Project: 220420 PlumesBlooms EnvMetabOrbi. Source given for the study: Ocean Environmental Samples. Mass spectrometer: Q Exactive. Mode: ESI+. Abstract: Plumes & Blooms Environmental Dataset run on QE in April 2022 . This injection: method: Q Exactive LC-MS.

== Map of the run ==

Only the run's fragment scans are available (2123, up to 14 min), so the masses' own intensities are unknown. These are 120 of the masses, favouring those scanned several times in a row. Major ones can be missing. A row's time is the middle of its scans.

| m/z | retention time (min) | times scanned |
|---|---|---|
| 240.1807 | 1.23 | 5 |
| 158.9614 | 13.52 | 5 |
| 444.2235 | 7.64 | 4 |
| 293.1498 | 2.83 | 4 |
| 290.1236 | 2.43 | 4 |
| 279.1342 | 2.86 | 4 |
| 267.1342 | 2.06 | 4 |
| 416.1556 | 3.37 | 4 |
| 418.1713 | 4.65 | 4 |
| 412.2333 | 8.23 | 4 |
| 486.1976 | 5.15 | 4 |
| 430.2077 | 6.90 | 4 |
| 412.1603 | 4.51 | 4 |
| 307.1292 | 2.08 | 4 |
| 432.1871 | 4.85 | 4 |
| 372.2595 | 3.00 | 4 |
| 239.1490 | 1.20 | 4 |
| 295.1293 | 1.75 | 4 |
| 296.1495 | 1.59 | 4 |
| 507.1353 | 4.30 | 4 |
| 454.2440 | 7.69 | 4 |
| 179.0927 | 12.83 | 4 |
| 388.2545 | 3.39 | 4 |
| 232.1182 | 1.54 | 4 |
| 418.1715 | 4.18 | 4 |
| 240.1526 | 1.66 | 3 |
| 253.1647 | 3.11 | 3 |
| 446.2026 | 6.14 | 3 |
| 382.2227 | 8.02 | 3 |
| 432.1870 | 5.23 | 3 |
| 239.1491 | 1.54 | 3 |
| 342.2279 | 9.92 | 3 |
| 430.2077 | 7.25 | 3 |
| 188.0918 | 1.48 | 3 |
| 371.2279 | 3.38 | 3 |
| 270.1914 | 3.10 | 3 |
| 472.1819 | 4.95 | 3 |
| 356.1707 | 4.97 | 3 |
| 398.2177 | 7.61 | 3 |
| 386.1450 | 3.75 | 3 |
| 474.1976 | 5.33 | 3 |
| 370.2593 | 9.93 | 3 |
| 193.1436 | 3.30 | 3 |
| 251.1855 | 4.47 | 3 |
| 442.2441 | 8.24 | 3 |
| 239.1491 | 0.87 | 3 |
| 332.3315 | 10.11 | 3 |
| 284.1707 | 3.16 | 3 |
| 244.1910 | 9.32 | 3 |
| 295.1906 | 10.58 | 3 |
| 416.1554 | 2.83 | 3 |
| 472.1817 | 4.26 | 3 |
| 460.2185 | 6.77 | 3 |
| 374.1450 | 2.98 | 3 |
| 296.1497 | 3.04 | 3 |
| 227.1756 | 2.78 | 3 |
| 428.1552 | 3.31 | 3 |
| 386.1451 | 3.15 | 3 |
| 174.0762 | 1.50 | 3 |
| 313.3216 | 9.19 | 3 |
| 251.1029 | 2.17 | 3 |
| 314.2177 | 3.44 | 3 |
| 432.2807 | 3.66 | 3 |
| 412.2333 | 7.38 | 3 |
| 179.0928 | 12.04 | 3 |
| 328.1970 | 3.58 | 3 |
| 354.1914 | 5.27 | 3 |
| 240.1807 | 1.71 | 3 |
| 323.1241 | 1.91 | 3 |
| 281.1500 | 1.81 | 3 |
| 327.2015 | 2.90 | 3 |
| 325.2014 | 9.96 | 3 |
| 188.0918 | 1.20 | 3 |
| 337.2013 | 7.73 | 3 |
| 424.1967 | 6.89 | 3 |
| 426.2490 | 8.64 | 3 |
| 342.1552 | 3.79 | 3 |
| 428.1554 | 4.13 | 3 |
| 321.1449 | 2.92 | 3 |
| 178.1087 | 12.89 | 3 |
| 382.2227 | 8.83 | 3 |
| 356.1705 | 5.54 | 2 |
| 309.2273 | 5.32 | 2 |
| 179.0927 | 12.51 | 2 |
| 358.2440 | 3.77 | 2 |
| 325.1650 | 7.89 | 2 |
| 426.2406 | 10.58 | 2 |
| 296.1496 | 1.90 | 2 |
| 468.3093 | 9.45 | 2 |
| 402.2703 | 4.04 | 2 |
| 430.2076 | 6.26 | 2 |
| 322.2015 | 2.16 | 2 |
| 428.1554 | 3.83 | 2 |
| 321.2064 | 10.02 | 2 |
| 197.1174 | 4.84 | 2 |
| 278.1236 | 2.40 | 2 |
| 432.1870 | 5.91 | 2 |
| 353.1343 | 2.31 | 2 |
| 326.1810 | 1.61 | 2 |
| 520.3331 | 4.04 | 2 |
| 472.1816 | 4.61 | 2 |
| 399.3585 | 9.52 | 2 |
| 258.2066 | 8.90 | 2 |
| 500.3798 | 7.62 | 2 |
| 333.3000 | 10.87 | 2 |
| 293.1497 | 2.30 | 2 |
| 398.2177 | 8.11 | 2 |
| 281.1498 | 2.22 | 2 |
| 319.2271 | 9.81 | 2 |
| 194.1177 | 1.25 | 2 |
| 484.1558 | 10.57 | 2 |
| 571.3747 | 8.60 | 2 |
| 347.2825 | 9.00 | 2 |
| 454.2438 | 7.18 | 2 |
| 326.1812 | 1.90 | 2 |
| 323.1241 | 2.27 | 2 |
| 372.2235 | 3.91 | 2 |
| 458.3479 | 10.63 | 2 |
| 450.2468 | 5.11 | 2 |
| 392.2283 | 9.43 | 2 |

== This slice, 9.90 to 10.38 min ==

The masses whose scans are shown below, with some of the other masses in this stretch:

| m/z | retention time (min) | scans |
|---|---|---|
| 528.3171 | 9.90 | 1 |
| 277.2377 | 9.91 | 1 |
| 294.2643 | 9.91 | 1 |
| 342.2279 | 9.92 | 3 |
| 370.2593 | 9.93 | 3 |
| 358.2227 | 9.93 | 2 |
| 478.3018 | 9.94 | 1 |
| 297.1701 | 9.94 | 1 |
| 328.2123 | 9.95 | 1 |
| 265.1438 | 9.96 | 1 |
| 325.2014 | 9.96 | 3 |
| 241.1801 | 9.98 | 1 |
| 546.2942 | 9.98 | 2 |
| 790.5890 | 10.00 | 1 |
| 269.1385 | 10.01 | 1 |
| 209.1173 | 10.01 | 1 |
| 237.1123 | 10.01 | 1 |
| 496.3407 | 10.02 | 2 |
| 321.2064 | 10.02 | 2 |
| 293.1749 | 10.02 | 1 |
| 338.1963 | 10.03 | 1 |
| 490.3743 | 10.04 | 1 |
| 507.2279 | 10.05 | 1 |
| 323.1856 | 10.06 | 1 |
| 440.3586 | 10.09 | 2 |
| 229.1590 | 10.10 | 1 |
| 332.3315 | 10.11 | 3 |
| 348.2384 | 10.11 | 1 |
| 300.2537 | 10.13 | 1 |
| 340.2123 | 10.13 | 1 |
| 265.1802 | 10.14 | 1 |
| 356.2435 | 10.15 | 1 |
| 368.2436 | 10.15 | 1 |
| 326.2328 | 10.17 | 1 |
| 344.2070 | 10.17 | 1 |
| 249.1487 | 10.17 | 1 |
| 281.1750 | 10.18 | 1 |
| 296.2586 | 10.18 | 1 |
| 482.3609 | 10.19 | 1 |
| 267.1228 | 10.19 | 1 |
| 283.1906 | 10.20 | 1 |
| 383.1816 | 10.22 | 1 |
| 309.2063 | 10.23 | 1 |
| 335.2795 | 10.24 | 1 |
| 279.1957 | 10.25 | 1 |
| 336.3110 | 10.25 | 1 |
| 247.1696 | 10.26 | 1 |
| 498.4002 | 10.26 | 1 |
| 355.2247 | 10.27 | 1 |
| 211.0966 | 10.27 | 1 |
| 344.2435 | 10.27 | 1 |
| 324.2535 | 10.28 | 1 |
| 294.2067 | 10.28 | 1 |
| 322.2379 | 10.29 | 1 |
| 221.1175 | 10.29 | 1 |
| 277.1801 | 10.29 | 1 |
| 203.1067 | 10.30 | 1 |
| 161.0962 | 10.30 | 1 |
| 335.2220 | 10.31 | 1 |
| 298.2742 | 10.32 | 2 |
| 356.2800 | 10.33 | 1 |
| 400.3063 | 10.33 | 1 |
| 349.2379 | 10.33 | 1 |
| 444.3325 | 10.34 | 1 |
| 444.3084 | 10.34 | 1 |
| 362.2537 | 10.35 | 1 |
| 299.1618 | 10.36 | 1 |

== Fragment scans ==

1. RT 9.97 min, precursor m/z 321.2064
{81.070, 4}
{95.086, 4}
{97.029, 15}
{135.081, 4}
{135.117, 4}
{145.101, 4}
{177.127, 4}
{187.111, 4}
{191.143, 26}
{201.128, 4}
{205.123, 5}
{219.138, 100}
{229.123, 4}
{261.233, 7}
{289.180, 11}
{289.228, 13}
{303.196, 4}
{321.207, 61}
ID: The ion is C19H29O4+. (p = 0.99).
Assigned peaks:
  321.207: C19H29O4+ precursor
  303.196: C19H27O3+ loss of H2O
  289.180: C18H25O3+ loss of CH4O
  219.138: C14H19O2+
  205.123: C13H17O2+
  191.143: C13H19O+
  97.029: C5H5O2+
  95.086: C7H11+

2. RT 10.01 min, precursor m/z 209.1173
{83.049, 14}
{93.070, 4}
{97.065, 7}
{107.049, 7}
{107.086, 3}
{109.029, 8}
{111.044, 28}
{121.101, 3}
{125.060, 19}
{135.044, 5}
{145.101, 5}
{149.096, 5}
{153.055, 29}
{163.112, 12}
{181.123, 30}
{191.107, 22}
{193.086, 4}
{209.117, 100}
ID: The ion is C12H17O3+. (p = 1.00).
Assigned peaks:
  209.117: C12H17O3+ precursor
  193.086: C11H13O3+ loss of CH4
  191.107: C12H15O2+ loss of H2O
  181.123: C11H17O2+ loss of CO
  163.112: C11H15O+ loss of CH2O2
  153.055: C8H9O3+ loss of C4H8
  149.096: C10H13O+ loss of C2H4O2
  145.101: C11H13+ loss of CH2O2 + H2O
  135.044: C8H7O2+ loss of C4H10O
  125.060: C7H9O2+ loss of C5H8O
  121.101: C9H13+ loss of C3H4O3
  111.044: C6H7O2+ loss of C6H10O
  109.029: C6H5O2+
  107.086: C8H11+
  107.049: C7H7O+
  97.065: C6H9O+
  93.070: C7H9+
  83.049: C5H7O+

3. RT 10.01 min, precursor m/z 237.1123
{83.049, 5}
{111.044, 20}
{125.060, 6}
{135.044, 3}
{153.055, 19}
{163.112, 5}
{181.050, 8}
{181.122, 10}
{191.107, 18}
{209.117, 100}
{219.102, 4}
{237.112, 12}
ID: The ion is C13H17O4+. (p = 0.99).
Assigned peaks:
  237.112: C13H17O4+ precursor
  209.117: C12H17O3+ loss of CO
  191.107: C12H15O2+ loss of CH2O2
  181.122: C11H17O2+ loss of C2O2
  181.050: C9H9O4+ loss of C4H8
  163.112: C11H15O+ loss of C2H2O3
  153.055: C8H9O3+ loss of C5H8O
  125.060: C7H9O2+
  111.044: C6H7O2+
  83.049: C5H7O+

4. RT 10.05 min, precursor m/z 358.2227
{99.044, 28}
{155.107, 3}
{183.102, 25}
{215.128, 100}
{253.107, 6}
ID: Ion formula probably C18H32NO6+. (p = 0.52).
Assigned peaks:
  215.128: C11H19O4+
  183.102: C10H15O3+
  99.044: C5H7O2+

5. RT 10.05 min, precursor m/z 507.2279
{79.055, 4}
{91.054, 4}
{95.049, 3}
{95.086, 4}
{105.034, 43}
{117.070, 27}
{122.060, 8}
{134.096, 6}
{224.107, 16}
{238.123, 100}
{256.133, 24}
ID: The ion is C32H31N2O4+. (p = 1.00). Class: Carboxylic acids and derivatives.
Assigned peaks:
  256.133: C16H18NO2+
  238.123: C16H16NO+
  224.107: C15H14NO+
  134.096: C9H12N+
  122.060: C7H8NO+
  117.070: C9H9+
  105.034: C7H5O+

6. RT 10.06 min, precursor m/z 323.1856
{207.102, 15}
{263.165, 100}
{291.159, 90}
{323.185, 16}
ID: C18H27O5+; most likely C18H26O5 as [M+H]+. No structure assigned. (p = 0.98).
Assigned peaks:
  323.185: C18H27O5+ precursor
  291.159: C17H23O4+ loss of CH4O
  263.165: C16H23O3+ loss of C2H4O2
  207.102: C12H15O3+

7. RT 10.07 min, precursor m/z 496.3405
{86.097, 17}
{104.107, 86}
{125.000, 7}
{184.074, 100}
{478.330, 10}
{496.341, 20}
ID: Lipid: LPC 16:0 (C24H50NO7P, [M+H]+). The spectrum gives chain length, not branching or attachment site.
Assigned peaks:
  496.341: C24H51NO7P+ precursor
  478.330: C24H49NO6P+ loss of H2O
  184.074: C5H15NO4P+
  125.000: C2H6O4P+
  104.107: C5H14NO+
  86.097: C5H12N+

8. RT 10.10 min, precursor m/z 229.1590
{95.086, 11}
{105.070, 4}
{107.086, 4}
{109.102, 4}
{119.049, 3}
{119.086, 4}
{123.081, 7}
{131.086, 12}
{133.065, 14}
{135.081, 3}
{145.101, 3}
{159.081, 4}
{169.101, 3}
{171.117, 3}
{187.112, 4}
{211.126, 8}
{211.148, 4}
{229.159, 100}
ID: The ion is C16H21O+. (p = 1.00).
Assigned peaks:
  229.159: C16H21O+ precursor
  211.148: C16H19+ loss of H2O
  187.112: C13H15O+ loss of C3H6
  171.117: C13H15+ loss of C3H6O
  169.101: C13H13+ loss of C3H8O
  159.081: C11H11O+ loss of C5H10
  145.101: C11H13+ loss of C5H8O
  135.081: C9H11O+ loss of C7H10
  133.065: C9H9O+ loss of C7H12
  131.086: C10H11+ loss of C6H10O
  123.081: C8H11O+
  119.086: C9H11+
  119.049: C8H7O+
  109.102: C8H13+
  107.086: C8H11+
  105.070: C8H9+
  95.086: C7H11+

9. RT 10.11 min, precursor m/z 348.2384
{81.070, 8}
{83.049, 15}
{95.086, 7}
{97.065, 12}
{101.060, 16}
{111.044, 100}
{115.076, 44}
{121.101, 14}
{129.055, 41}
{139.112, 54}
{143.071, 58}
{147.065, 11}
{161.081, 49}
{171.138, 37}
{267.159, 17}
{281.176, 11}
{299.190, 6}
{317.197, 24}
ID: C17H34NO6+; most likely C17H30O6 as [M+NH4]+. No structure assigned. (p = 1.00). Class: Fatty Acyls.
Assigned peaks:
  317.197: C16H29O6+ loss of CH5N
  281.176: C16H25O4+
  267.159: C15H23O4+
  171.138: C10H19O2+
  161.081: C7H13O4+
  147.065: C6H11O4+
  143.071: C7H11O3+
  139.112: C9H15O+
  129.055: C6H9O3+
  121.101: C9H13+
  115.076: C6H11O2+
  111.044: C6H7O2+
  101.060: C5H9O2+
  97.065: C6H9O+
  95.086: C7H11+
  83.049: C5H7O+
  81.070: C6H9+

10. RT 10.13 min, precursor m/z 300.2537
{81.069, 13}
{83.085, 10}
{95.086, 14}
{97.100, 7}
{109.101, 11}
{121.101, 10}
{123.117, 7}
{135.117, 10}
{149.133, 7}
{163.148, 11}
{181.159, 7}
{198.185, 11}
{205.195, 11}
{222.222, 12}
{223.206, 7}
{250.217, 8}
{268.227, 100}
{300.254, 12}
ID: C17H34NO3+; most likely C17H33NO3 as [M+H]+. No structure assigned. (p = 0.98).
Assigned peaks:
  300.254: C17H34NO3+ precursor
  268.227: C16H30NO2+ loss of CH4O
  250.217: C16H28NO+
  223.206: C15H27O+ loss of C2H7NO2
  222.222: C15H28N+ loss of C2H6O3
  205.195: C15H25+
  198.185: C12H24NO+
  181.159: C12H21O+
  163.148: C12H19+
  149.133: C11H17+
  135.117: C10H15+
  123.117: C9H15+
  121.101: C9H13+
  109.101: C8H13+
  95.086: C7H11+
  83.085: C6H11+
  81.069: C6H9+

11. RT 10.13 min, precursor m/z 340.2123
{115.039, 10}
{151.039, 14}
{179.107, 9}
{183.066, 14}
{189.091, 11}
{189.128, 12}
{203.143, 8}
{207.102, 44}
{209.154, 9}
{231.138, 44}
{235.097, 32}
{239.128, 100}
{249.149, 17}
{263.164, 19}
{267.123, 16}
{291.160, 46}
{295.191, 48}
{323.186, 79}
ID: Elutes with scan 6, and the two masses fit one molecule, C18H26O5, as [M+H]+ there and [M+NH4]+ here. That would make the ion C18H30NO5+.
Assigned peaks:
  323.186: C18H27O5+ loss of NH3
  295.191: C17H27O4+ loss of CH3NO
  291.160: C17H23O4+
  267.123: C14H19O5+ loss of C4H11N
  263.164: C16H23O3+ loss of C2H7NO2
  249.149: C15H21O3+ loss of C3H9NO2
  239.128: C13H19O4+
  231.138: C15H19O2+
  209.154: C13H21O2+
  207.102: C12H15O3+
  203.143: C14H19O+
  189.128: C13H17O+
  183.066: C9H11O4+
  179.107: C11H15O2+
  151.039: C8H7O3+
  115.039: C5H7O3+

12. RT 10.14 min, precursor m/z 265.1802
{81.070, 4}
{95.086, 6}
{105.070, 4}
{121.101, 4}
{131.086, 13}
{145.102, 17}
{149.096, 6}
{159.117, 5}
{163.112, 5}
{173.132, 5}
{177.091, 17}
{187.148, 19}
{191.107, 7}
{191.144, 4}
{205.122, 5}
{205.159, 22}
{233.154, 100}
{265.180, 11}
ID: The ion is C16H25O3+. (p = 1.00).
Assigned peaks:
  265.180: C16H25O3+ precursor
  233.154: C15H21O2+ loss of CH4O
  205.159: C14H21O+ loss of C2H4O2
  205.122: C13H17O2+ loss of C3H8O
  191.144: C13H19O+ loss of C3H6O2
  191.107: C12H15O2+ loss of C4H10O
  187.148: C14H19+ loss of C2H6O3
  177.091: C11H13O2+ loss of C5H12O
  173.132: C13H17+ loss of C3H8O3
  163.112: C11H15O+
  159.117: C12H15+
  149.096: C10H13O+
  145.102: C11H13+
  131.086: C10H11+
  121.101: C9H13+
  105.070: C8H9+
  95.086: C7H11+

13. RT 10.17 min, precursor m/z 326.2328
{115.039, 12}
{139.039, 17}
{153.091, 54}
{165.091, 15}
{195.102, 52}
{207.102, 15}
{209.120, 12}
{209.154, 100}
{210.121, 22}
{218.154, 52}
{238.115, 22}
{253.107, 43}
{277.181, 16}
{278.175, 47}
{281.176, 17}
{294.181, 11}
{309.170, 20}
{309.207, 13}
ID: The ion is C18H32NO4+. (p = 1.00).
Assigned peaks:
  309.207: C18H29O4+ loss of NH3
  281.176: C16H25O4+ loss of C2H7N
  278.175: C16H24NO3+
  277.181: C17H25O3+
  209.154: C13H21O2+
  195.102: C11H15O3+
  165.091: C10H13O2+
  153.091: C9H13O2+
  139.039: C7H7O3+
  115.039: C5H7O3+

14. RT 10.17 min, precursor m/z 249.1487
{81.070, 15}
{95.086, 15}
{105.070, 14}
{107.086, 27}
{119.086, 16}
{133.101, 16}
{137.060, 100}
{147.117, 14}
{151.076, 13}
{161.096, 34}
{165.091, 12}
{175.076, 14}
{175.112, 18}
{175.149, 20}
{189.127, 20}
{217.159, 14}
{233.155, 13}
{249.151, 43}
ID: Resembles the [M+H]+ spectrum of 1,7,7-Trimethyl-1,2,3,3a,5a,6,7,8-Octahydrocyclopenta[c]pentalene-4-Carboxylic Acid (CC1CCC2C(C(=O)O)=CC3CC(C)(C)CC132, m/z 235.1693); the precursor differs by +O -H2. (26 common, 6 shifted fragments) That gives C15H20O3 ([M+H]+). The formula is firmer than the structure.
Assigned peaks:
  249.151: C15H21O3+ precursor
  189.127: C13H17O+ loss of C2H4O2
  175.149: C13H19+ loss of C2H2O3
  175.112: C12H15O+ loss of C3H6O2
  175.076: C11H11O2+ loss of C4H10O
  165.091: C10H13O2+ loss of C5H8O
  161.096: C11H13O+ loss of C4H8O2
  151.076: C9H11O2+ loss of C6H10O
  147.117: C11H15+
  137.060: C8H9O2+
  133.101: C10H13+
  119.086: C9H11+
  107.086: C8H11+
  105.070: C8H9+
  95.086: C7H11+
  81.070: C6H9+

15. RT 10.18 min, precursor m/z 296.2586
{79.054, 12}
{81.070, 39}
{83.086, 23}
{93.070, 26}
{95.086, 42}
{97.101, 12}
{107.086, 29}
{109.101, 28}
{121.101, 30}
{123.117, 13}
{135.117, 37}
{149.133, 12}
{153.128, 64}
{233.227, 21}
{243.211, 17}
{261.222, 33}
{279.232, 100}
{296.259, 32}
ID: The ion is C18H34NO2+. (p = 1.00).
Assigned peaks:
  296.259: C18H34NO2+ precursor
  279.232: C18H31O2+ loss of NH3
  261.222: C18H29O+ loss of H2O + NH3
  243.211: C18H27+ loss of 2 H2O + NH3
  233.227: C17H29+ loss of CH5NO2
  153.128: C10H17O+
  149.133: C11H17+
  135.117: C10H15+
  123.117: C9H15+
  121.101: C9H13+
  109.101: C8H13+
  107.086: C8H11+
  97.101: C7H13+
  95.086: C7H11+
  93.070: C7H9+
  83.086: C6H11+
  81.070: C6H9+
  79.054: C6H7+

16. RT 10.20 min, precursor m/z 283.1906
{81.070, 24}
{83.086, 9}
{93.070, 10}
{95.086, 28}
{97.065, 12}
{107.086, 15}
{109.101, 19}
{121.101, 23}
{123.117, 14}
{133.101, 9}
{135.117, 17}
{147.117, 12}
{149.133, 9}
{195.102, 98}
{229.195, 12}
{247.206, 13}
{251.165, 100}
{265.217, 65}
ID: C16H27O4+; most likely C16H26O4 as [M+H]+. No structure assigned. (p = 0.96).
Assigned peaks:
  251.165: C15H23O3+ loss of CH4O
  195.102: C11H15O3+ loss of C5H12O
  149.133: C11H17+
  147.117: C11H15+
  135.117: C10H15+
  133.101: C10H13+
  123.117: C9H15+
  121.101: C9H13+
  109.101: C8H13+
  107.086: C8H11+
  97.065: C6H9O+
  95.086: C7H11+
  93.070: C7H9+
  83.086: C6H11+
  81.070: C6H9+

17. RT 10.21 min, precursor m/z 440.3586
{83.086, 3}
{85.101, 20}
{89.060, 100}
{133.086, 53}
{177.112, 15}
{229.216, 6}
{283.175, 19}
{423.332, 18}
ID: C22H50NO7+; most likely C22H46O7 as [M+NH4]+. No structure assigned. (p = 1.00). Class: Organooxygen compounds.
Assigned peaks:
  423.332: C22H47O7+ loss of NH3
  283.175: C12H27O7+
  229.216: C14H29O2+
  177.112: C8H17O4+
  133.086: C6H13O3+
  89.060: C4H9O2+
  85.101: C6H13+
Structure candidates for C22H46O7 [M+NH4]+, most likely first:
  CCCCCCCCCCOCCOCCOCCOCCOCCOCCO, p=0.45
  CC(C)CCCCCCCOCCOCCOCCOCCOCCOCCO, p=0.06
  none of these, p=0.49

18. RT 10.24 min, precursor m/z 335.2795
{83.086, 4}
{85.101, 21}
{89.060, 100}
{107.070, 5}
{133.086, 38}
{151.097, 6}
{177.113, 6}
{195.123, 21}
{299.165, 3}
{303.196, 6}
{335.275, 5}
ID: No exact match. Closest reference: Tetraethyleneglycol monobutyl ether, CCCCOCCOCCOCCOCCO ([M+H]+ 251.1853), shifted by +84.0939 (+C6H12). (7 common, 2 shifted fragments) Formula C18H38O5, [M+H]+. The scaffold is a hypothesis.
Assigned peaks:
  195.123: C8H19O5+
  151.097: C6H15O4+
  107.070: C4H11O3+
  83.086: C6H11+

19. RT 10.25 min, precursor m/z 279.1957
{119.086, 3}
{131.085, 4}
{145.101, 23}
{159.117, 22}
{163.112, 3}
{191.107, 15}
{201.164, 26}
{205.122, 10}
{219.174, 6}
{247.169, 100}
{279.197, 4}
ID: The ion is C17H27O3+. (p = 1.00).
Assigned peaks:
  279.197: C17H27O3+ precursor
  247.169: C16H23O2+ loss of CH4O
  219.174: C15H23O+ loss of C2H4O2
  205.122: C13H17O2+ loss of C4H10O
  201.164: C15H21+ loss of C2H6O3
  191.107: C12H15O2+ loss of C5H12O
  159.117: C12H15+
  145.101: C11H13+
  131.085: C10H11+

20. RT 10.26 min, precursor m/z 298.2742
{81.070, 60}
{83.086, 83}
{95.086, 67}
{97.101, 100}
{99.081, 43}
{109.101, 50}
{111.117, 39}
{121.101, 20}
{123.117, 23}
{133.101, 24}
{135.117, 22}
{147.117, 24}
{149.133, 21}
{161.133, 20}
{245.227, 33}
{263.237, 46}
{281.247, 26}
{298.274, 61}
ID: The ion is C18H36NO2+. (p = 1.00). Class: Fatty Acyls.
Assigned peaks:
  298.274: C18H36NO2+ precursor
  263.237: C18H31O+ loss of H2O + NH3
  245.227: C18H29+ loss of 2 H2O + NH3
  161.133: C12H17+
  149.133: C11H17+
  147.117: C11H15+
  135.117: C10H15+
  133.101: C10H13+
  123.117: C9H15+
  121.101: C9H13+
  111.117: C8H15+
  109.101: C8H13+
  99.081: C6H11O+
  97.101: C7H13+
  95.086: C7H11+
  83.086: C6H11+
  81.070: C6H9+

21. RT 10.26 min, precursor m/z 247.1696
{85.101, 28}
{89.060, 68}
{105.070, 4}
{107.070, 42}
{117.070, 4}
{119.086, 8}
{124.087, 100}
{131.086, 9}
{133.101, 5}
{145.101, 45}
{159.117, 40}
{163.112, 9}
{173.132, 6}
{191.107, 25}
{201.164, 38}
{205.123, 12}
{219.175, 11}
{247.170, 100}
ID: The ion is C16H23O2+. (p = 1.00).
Assigned peaks:
  247.170: C16H23O2+ precursor
  219.175: C15H23O+ loss of CO
  205.123: C13H17O2+ loss of C3H6
  201.164: C15H21+ loss of CH2O2
  191.107: C12H15O2+ loss of C4H8
  173.132: C13H17+ loss of C3H6O2
  163.112: C11H15O+ loss of C5H8O
  159.117: C12H15+ loss of C4H8O2
  145.101: C11H13+
  133.101: C10H13+
  131.086: C10H11+
  119.086: C9H11+
  117.070: C9H9+
  105.070: C8H9+
  85.101: C6H13+

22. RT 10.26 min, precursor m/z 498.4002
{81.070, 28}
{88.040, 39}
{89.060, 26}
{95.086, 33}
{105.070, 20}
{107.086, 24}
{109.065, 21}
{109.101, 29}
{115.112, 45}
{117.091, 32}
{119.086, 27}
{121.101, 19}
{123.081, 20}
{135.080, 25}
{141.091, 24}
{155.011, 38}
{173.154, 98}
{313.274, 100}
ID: Ion formula probably C25H56NO8+. This spectrum alone may not be enough to confirm it. (p = 0.65).
Assigned peaks:
  173.154: C10H21O2+
  141.091: C8H13O2+
  135.080: C9H11O+
  123.081: C8H11O+
  121.101: C9H13+
  119.086: C9H11+
  117.091: C6H13O2+
  115.112: C7H15O+
  109.101: C8H13+
  109.065: C7H9O+
  107.086: C8H11+
  105.070: C8H9+
  95.086: C7H11+
  89.060: C4H9O2+
  81.070: C6H9+

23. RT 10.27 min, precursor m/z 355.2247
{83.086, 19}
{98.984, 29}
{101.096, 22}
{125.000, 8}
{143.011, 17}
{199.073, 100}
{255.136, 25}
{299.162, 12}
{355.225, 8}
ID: C16H36O6P+; most likely C16H35O6P as [M+H]+. No structure assigned. (p = 0.99). Class: Organic phosphoric acids and derivatives.
Assigned peaks:
  355.225: C16H36O6P+ precursor
  299.162: C12H28O6P+ loss of C4H8
  255.136: C10H24O5P+
  199.073: C6H16O5P+
  143.011: C2H8O5P+
  125.000: C2H6O4P+
  101.096: C6H13O+
  98.984: H4O4P+
  83.086: C6H11+
Structure candidates for C16H35O6P [M+H]+, most likely first:
  CCCCOCCOP(=O)(OCCCC)OCCOCCCC (in silico), p=0.22
  none of these, p=0.78

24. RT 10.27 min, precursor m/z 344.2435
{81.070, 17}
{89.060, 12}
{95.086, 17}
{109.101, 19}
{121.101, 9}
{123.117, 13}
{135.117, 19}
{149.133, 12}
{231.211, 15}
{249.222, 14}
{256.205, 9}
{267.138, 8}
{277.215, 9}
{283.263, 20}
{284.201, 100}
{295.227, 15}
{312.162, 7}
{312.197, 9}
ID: Ion formula probably C18H34NO5+. (p = 0.61).
Assigned peaks:
  249.222: C17H29O+ loss of CH5NO4
  231.211: C17H27+
  149.133: C11H17+
  135.117: C10H15+
  123.117: C9H15+
  121.101: C9H13+
  109.101: C8H13+
  95.086: C7H11+
  81.070: C6H9+

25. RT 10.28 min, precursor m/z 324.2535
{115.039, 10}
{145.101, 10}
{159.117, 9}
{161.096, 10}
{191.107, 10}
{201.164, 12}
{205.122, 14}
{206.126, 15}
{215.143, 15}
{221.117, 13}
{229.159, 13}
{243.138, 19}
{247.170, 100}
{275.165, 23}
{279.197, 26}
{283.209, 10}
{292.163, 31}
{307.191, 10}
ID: The ion is C19H34NO3+. This scan alone may not settle the call.

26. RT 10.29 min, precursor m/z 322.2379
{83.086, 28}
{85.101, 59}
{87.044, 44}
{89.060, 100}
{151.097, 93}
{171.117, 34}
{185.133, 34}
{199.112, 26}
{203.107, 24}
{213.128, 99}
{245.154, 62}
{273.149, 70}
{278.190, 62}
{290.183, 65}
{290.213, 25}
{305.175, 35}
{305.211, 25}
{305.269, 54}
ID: Precursor loses NH3 to 305.211, CH4O to 290.213. Low-mass fragments fit 89.060 C4H9O2+, 87.044 C4H7O2+, 85.101 C6H13+, 83.086 C6H11+.

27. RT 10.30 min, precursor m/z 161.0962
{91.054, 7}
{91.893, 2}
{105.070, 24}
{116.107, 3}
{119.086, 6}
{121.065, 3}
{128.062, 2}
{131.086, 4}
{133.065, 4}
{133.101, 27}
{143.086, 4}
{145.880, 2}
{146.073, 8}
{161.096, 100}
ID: The ion is C11H13O+. (p = 1.00).
Assigned peaks:
  161.096: C11H13O+ precursor
  146.073: C10H10O+•
  143.086: C11H11+ loss of H2O
  133.101: C10H13+ loss of CO
  133.065: C9H9O+ loss of C2H4
  131.086: C10H11+ loss of CH2O
  121.065: C8H9O+ loss of C3H4
  119.086: C9H11+ loss of C2H2O
  105.070: C8H9+ loss of C3H4O
  91.054: C7H7+ loss of C4H6O

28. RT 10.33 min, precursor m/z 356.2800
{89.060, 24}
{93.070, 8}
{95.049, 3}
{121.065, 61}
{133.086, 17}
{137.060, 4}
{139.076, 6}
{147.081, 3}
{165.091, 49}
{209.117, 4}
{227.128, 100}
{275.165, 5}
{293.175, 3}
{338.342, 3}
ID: Tentatively CC(C)(C)CC(C)(C)c1ccc(OCCOCCOCCO)cc1 (C20H34O4, [M+NH4]+). (p = 0.63). Class: Benzene and substituted derivatives.
Assigned peaks:
  227.128: C12H19O4+
  165.091: C10H13O2+
  139.076: C8H11O2+
  121.065: C8H9O+
  93.070: C7H9+
Structure candidates for C20H34O4 [M+NH4]+, most likely first:
  CC(C)(C)CC(C)(C)c1ccc(OCCOCCOCCO)cc1, p=0.63
  CCCCCC(C)(C)c1ccc(OCCOCCOCCO)cc1, p=0.06
  none of these, p=0.31

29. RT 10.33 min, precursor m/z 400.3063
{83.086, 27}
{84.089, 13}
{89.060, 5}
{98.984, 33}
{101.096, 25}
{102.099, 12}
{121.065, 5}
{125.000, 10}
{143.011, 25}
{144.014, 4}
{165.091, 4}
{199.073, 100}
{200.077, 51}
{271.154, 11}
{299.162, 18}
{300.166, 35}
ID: C22H42NO5+; most likely C22H38O5 as [M+NH4]+. No structure assigned. Much of the strong signal is not assigned to this ion.

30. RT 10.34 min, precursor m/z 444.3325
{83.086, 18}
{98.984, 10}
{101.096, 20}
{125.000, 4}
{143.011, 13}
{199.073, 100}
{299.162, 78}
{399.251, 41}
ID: C24H46NO6+; most likely C24H42O6 as [M+NH4]+. No structure assigned. Much of the strong signal is not assigned to this ion.

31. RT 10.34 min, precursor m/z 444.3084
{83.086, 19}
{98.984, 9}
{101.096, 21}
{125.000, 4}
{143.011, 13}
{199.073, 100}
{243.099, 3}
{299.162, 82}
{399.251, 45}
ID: C20H47NO7P+; most likely C20H43O7P as [M+NH4]+. No structure assigned. (p = 0.85).
Assigned peaks:
  399.251: C18H40O7P+ loss of C2H7N
  299.162: C12H28O6P+
  199.073: C6H16O5P+
  143.011: C2H8O5P+
  101.096: C6H13O+
  98.984: H4O4P+
  83.086: C6H11+
Structure candidates for C20H43O7P [M+NH4]+, most likely first:
  CCCCCCOCCOP(=O)(OCCOCCCC)OCCOCCCC (in silico), p=0.10
  none of these, p=0.90

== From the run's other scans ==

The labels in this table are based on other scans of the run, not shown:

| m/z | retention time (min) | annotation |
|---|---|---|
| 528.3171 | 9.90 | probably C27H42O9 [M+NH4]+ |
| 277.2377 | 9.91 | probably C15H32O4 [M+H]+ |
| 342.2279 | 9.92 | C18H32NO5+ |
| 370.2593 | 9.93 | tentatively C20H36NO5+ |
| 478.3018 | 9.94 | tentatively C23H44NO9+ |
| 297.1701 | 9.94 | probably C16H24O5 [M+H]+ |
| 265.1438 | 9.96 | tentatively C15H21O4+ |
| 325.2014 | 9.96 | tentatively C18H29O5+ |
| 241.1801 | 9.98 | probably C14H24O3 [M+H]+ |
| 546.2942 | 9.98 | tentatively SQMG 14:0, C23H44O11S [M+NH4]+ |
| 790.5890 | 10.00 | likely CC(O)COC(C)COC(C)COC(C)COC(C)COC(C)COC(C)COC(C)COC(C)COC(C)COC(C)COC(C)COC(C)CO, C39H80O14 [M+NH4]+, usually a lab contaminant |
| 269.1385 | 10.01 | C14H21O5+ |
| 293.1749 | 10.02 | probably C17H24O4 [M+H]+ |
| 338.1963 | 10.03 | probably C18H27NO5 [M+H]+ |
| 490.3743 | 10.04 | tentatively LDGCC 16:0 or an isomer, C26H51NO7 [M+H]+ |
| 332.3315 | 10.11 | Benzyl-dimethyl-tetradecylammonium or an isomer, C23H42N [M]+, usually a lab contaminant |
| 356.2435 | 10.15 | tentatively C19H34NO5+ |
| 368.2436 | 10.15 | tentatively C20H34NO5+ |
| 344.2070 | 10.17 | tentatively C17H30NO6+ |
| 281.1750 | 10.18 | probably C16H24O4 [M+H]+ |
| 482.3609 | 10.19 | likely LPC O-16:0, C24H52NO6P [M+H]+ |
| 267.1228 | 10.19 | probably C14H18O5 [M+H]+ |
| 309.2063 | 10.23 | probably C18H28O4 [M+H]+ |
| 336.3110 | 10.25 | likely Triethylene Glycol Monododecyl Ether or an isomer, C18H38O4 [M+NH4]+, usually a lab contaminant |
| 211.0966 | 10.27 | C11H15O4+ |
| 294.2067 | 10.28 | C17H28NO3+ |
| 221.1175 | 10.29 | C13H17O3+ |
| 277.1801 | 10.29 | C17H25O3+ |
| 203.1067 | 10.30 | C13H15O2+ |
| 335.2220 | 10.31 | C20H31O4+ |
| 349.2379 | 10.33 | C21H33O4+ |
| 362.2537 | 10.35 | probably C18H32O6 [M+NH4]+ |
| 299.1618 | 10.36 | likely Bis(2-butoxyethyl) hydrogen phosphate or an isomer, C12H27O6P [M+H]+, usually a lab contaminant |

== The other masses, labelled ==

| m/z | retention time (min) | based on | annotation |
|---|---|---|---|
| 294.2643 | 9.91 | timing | probably [M+NH4]+ of the molecule that gives 277.2377 (C15H32O4) |
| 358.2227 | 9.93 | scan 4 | tentatively C18H32NO6+ |
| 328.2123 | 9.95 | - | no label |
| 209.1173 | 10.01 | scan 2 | C12H17O3+ |
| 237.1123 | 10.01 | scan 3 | C13H17O4+ |
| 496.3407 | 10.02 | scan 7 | LPC 16:0, C24H50NO7P [M+H]+ |
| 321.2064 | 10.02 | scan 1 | C19H29O4+ |
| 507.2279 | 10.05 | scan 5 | C32H31N2O4+ |
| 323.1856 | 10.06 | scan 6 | probably C18H26O5 [M+H]+ |
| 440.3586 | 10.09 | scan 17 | probably C22H46O7 [M+NH4]+ |
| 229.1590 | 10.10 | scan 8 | C16H21O+ |
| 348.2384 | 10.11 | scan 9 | probably C17H30O6 [M+NH4]+ |
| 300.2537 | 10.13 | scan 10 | probably C17H33NO3 [M+H]+ |
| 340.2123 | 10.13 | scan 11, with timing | probably [M+NH4]+ of the molecule that gives 323.1856 (C18H26O5) |
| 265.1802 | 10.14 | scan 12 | C16H25O3+ |
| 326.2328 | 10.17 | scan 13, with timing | probably [M+NH4]+ of the molecule that gives 309.2063 (C18H28O4) |
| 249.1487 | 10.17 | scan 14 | probably C15H20O3 [M+H]+ |
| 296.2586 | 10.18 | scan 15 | C18H34NO2+ |
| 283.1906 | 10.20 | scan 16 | probably C16H26O4 [M+H]+ |
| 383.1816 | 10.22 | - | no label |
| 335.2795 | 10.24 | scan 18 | probably C18H38O5 [M+H]+ |
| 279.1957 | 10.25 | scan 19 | C17H27O3+ |
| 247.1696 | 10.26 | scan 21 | C16H23O2+ |
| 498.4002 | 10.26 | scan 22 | tentatively C25H56NO8+ |
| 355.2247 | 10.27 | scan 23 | probably C16H35O6P [M+H]+ |
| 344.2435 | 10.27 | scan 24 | tentatively C18H34NO5+ |
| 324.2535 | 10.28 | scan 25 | probably C19H34NO3+ |
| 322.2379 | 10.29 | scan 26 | no label |
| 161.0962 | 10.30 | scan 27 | C11H13O+ |
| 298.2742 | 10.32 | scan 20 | C18H36NO2+ |
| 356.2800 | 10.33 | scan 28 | tentatively CC(C)(C)CC(C)(C)c1ccc(OCCOCCOCCO)cc1, C20H34O4 [M+NH4]+, usually a lab contaminant |
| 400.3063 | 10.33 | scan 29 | probably C22H38O5 [M+NH4]+ (the spectrum may be mixed) |
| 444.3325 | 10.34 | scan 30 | probably C24H42O6 [M+NH4]+ (the spectrum may be mixed) |
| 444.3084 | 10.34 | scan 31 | probably C20H43O7P [M+NH4]+ |

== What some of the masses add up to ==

- At 9.91 min, 2 masses probably come from one molecule, C15H32O4: 277.2377 [M+H]+ and 294.2643 [M+NH4]+.
- At 10.06 min, 2 masses probably come from one molecule, C18H26O5: 323.1856 [M+H]+ and 340.2123 [M+NH4]+.
- At 10.23 min, 2 masses probably come from one molecule, C18H28O4: 309.2063 [M+H]+ and 326.2328 [M+NH4]+.